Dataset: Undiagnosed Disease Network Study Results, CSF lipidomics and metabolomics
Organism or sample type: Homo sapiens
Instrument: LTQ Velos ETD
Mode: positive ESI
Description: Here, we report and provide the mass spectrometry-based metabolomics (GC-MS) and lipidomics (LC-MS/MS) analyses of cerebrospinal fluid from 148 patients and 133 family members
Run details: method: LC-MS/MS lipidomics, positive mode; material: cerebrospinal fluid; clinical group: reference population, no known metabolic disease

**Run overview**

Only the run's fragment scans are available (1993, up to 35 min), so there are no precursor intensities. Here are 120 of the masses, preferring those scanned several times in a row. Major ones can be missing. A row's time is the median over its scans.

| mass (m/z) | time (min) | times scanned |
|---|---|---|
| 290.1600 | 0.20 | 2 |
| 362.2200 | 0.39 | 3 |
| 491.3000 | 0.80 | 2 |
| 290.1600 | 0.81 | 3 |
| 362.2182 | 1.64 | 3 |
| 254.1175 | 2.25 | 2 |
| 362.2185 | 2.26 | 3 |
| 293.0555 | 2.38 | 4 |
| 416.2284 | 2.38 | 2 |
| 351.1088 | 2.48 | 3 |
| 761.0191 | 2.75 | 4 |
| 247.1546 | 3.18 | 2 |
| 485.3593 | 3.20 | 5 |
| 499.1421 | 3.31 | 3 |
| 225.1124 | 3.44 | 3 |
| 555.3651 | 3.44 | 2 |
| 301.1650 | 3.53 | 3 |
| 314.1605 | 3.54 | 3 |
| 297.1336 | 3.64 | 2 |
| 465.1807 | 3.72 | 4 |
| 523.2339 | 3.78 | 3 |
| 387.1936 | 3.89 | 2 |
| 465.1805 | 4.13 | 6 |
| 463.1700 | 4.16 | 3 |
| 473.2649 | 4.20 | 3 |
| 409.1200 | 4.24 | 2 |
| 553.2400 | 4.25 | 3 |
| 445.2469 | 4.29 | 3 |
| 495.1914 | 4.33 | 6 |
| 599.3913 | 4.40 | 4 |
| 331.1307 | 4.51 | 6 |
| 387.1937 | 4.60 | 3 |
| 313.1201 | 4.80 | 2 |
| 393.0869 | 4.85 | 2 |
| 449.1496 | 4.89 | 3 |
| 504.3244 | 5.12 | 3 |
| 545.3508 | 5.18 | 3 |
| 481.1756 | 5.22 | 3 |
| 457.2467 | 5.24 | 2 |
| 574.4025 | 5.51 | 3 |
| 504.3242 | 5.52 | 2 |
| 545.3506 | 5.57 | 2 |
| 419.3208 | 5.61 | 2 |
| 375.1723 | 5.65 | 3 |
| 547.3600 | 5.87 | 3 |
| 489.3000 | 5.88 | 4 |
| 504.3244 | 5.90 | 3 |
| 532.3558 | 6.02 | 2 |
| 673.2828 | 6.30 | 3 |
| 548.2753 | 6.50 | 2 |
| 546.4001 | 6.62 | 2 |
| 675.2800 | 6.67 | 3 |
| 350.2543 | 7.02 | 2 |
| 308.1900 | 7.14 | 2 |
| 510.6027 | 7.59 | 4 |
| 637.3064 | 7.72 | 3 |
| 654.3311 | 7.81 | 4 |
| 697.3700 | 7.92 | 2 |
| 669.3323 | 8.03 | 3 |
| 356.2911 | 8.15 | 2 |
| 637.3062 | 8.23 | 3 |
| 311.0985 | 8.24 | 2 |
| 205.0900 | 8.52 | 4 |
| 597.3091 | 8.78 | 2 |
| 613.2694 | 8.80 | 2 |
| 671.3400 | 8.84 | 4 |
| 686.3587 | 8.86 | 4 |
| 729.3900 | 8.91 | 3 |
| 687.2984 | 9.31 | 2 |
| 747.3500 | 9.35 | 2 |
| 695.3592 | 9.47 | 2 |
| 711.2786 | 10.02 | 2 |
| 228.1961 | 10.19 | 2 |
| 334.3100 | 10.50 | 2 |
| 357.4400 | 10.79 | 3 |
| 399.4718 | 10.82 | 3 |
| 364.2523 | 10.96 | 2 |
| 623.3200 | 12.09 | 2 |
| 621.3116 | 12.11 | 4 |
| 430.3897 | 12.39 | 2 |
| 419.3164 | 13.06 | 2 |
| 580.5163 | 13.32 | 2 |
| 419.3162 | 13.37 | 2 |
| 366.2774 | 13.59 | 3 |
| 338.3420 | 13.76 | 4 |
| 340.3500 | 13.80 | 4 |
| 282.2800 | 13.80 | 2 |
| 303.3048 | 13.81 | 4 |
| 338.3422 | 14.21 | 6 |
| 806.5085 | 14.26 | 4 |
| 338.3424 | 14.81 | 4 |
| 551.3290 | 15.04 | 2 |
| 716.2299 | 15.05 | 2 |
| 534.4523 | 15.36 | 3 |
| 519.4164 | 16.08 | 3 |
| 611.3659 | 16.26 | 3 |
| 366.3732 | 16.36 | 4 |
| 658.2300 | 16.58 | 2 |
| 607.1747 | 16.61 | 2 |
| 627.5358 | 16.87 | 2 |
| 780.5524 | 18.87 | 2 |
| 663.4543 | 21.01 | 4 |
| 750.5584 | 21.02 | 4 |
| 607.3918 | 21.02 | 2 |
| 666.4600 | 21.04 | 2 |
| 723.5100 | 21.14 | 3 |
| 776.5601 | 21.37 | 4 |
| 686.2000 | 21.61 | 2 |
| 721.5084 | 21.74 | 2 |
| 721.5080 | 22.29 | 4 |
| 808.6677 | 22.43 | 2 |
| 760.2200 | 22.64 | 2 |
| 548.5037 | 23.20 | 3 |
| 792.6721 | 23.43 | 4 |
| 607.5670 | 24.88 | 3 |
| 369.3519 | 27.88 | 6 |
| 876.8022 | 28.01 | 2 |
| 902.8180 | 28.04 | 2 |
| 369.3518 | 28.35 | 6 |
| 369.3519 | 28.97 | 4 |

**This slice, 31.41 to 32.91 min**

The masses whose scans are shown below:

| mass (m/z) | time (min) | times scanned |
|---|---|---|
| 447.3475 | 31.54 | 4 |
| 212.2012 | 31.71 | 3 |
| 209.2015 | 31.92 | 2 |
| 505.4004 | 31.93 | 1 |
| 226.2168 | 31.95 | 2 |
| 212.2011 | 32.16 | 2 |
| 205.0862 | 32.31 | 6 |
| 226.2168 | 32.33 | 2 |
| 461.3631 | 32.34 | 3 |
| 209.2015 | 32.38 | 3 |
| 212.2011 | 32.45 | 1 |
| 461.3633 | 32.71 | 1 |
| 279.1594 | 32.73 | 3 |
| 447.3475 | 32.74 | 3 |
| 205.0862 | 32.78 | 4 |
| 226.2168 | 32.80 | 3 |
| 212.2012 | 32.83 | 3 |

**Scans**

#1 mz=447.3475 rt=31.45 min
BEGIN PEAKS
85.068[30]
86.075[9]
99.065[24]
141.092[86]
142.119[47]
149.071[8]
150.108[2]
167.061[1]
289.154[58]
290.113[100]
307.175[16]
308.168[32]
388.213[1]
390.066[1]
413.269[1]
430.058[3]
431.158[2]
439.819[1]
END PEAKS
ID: Tentative composition C28H47O4+. Much of the strong signal is not assigned to this ion.

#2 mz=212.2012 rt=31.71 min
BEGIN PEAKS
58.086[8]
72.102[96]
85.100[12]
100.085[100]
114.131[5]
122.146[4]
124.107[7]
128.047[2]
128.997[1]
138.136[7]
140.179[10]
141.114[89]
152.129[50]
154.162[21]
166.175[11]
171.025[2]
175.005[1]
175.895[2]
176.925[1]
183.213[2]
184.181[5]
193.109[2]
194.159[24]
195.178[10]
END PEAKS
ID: Tentative composition C13H26NO+. A better scan would help confirm this. Much of the strong signal is not assigned to this ion.

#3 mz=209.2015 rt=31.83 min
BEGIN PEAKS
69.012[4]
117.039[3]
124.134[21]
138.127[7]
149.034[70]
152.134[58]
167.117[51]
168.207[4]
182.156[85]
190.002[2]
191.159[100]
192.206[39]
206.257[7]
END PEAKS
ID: Tentative composition C13H25N2+. A better scan would help confirm this.

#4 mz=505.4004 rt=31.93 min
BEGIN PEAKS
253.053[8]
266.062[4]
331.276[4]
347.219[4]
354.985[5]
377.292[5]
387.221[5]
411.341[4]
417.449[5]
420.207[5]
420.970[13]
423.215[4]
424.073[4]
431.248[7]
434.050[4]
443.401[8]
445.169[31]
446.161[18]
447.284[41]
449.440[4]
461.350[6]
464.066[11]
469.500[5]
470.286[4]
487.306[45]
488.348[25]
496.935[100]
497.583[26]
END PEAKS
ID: Tentative composition C30H53N2O4+. A better scan would help confirm this. Much of the strong signal is not assigned to this ion.

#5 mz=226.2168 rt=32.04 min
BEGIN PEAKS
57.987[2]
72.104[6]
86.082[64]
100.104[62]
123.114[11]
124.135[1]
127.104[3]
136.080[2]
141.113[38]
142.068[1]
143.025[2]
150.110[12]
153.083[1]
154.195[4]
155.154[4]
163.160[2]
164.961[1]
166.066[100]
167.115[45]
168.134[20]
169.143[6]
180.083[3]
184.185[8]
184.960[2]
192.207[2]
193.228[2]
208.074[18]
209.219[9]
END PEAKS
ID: Tentative composition C14H28NO+. A better scan would help confirm this. Much of the strong signal is not assigned to this ion.

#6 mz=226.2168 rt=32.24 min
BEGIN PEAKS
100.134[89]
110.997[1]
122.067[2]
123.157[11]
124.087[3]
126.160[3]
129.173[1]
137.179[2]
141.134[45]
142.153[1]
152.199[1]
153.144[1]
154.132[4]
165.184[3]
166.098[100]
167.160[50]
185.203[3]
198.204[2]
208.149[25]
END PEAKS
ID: Tentative composition C14H28NO+. A better scan would help confirm this. Much of the strong signal is not assigned to this ion.

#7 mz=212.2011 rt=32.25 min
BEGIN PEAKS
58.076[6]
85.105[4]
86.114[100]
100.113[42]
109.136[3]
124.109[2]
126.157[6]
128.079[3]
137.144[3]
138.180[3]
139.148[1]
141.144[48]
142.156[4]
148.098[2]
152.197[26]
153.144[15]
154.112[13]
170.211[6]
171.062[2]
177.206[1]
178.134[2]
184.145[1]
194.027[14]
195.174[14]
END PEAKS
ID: Neutral losses: NH3 to 195.174. Tentative composition C13H26NO+. Much of the strong signal is not assigned to this ion.

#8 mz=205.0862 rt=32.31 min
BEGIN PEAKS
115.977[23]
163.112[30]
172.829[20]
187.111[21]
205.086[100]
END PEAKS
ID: Tentative composition C12H13O3+.

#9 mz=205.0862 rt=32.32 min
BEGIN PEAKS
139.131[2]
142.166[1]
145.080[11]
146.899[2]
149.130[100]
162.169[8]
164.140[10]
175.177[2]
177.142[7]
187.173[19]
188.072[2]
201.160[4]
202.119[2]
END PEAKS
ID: The ion is C12H13O3+. A better scan would help confirm this. Much of the strong signal is not assigned to this ion.

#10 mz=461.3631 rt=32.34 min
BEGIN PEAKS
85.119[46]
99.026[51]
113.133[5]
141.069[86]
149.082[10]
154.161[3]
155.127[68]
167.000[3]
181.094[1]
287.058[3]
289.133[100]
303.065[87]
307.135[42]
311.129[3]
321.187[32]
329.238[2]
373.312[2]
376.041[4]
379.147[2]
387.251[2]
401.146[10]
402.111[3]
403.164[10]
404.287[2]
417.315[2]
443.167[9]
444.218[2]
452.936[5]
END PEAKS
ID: Tentative composition C29H49O4+. A better scan would help confirm this. Much of the strong signal is not assigned to this ion.

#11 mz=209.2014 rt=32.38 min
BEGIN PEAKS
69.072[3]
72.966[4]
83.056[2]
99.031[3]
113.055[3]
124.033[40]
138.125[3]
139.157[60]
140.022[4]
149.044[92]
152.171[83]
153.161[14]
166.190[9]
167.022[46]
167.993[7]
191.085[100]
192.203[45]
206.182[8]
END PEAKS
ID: Tentative composition C13H25N2+. A better scan would help confirm this.

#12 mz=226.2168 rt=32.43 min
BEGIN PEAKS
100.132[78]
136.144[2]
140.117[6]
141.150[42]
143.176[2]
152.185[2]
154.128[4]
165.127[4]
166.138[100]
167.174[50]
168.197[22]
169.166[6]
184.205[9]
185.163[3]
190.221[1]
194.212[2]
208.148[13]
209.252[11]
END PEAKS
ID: Tentative composition C14H28NO+. A better scan would help confirm this. Much of the strong signal is not assigned to this ion.

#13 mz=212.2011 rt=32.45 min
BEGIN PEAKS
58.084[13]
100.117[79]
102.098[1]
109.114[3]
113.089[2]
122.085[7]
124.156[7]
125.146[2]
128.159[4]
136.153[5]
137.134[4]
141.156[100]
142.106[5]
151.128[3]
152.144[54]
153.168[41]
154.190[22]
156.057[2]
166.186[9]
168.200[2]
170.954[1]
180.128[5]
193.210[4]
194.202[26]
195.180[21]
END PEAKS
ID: Tentative composition C13H26NO+. Much of the strong signal is not assigned to this ion.

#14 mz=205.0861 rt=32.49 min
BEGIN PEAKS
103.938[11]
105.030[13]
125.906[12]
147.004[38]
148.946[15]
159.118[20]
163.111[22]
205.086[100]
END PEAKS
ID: Tentative composition C12H13O3+. A better scan would help confirm this.

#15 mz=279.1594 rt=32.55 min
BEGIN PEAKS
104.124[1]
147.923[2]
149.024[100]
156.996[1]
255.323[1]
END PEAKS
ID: Ion C16H23O4+, likely [M+H]+ of C16H22O4; structure open. Likely class: Benzene and substituted derivatives.

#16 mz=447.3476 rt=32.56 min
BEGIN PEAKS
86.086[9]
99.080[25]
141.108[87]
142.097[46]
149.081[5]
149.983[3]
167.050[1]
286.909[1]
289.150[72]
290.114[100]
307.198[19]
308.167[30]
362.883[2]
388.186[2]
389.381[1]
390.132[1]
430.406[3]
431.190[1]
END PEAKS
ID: Tentative composition C28H47O4+. Much of the strong signal is not assigned to this ion.

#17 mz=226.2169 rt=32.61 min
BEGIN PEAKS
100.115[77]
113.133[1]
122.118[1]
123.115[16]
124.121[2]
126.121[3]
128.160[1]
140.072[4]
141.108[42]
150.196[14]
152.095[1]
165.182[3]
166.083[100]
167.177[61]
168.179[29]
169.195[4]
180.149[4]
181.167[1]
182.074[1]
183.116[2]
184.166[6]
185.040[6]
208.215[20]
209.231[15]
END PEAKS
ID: Tentative composition C14H28NO+. A better scan would help confirm this. Much of the strong signal is not assigned to this ion.

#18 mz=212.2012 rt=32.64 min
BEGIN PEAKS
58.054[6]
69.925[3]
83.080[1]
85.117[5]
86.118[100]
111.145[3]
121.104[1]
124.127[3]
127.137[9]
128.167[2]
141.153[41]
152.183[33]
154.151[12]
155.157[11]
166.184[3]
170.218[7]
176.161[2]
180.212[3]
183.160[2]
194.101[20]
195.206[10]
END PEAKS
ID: Tentative composition C13H26NO+. Much of the strong signal is not assigned to this ion.

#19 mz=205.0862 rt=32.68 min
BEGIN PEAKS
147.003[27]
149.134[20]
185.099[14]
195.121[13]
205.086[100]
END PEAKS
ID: Tentative composition C12H13O3+.

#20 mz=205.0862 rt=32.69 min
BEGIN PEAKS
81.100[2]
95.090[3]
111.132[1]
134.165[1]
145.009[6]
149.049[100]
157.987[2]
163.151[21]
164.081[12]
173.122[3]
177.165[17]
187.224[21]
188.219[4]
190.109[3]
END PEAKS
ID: Tentative composition C12H13O3+. A better scan would help confirm this. Much of the strong signal is not assigned to this ion.

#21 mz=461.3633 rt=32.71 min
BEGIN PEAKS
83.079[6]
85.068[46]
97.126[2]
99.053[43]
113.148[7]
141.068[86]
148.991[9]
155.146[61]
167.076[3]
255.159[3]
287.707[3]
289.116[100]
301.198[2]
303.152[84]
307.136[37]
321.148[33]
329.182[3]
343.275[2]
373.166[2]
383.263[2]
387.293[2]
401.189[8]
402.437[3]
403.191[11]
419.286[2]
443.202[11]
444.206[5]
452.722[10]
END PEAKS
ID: Tentative composition C29H49O4+. A better scan would help confirm this. Much of the strong signal is not assigned to this ion.

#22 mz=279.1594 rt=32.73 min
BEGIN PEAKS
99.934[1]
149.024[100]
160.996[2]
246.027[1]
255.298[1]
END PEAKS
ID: Ion C16H23O4+, likely [M+H]+ of C16H22O4; structure open. Likely class: Benzene and substituted derivatives.

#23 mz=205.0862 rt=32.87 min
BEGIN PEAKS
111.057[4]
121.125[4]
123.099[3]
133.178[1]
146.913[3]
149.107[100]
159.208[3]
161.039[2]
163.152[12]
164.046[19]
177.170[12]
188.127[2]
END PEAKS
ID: Tentative composition C12H13O3+. A better scan would help confirm this. Much of the strong signal is not assigned to this ion.

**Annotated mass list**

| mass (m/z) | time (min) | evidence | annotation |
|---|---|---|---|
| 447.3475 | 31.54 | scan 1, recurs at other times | tentatively C28H47O4+ (the spectrum may be mixed) (perhaps background, or a peak's tail) |
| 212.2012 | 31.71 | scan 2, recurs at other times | tentatively C13H26NO+ (the spectrum may be mixed) (perhaps background, or a peak's tail) |
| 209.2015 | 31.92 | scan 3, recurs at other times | tentatively C13H25N2+ (perhaps background, or a peak's tail) |
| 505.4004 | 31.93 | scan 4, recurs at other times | tentatively C30H53N2O4+ (the spectrum may be mixed) (perhaps background, or a peak's tail) |
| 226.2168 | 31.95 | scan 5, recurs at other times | tentatively C14H28NO+ (the spectrum may be mixed) (perhaps background, or a peak's tail) |
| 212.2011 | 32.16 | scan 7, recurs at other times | tentatively C13H26NO+ (the spectrum may be mixed) (perhaps background, or a peak's tail) |
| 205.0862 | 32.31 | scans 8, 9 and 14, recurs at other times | tentatively C12H13O3+ (perhaps background, or a peak's tail) |
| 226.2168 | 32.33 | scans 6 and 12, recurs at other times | tentatively C14H28NO+ (the spectrum may be mixed) (perhaps background, or a peak's tail) |
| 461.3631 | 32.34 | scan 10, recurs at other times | tentatively C29H49O4+ (the spectrum may be mixed) (perhaps background, or a peak's tail) |
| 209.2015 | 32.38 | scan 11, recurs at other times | tentatively C13H25N2+ (perhaps background, or a peak's tail) |
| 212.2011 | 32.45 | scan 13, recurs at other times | tentatively C13H26NO+ (the spectrum may be mixed) (perhaps background, or a peak's tail) |
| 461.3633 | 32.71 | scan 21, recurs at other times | tentatively C29H49O4+ (the spectrum may be mixed) (perhaps background, or a peak's tail) |
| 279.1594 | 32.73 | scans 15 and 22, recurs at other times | probably C16H22O4 [M+H]+ (perhaps background, or a peak's tail) |
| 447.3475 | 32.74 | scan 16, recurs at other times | tentatively C28H47O4+ (the spectrum may be mixed) (perhaps background, or a peak's tail) |
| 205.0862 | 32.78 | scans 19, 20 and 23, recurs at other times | tentatively C12H13O3+ (perhaps background, or a peak's tail) |
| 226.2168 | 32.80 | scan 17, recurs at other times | tentatively C14H28NO+ (the spectrum may be mixed) (perhaps background, or a peak's tail) |
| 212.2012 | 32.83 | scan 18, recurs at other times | tentatively C13H26NO+ (the spectrum may be mixed) (perhaps background, or a peak's tail) |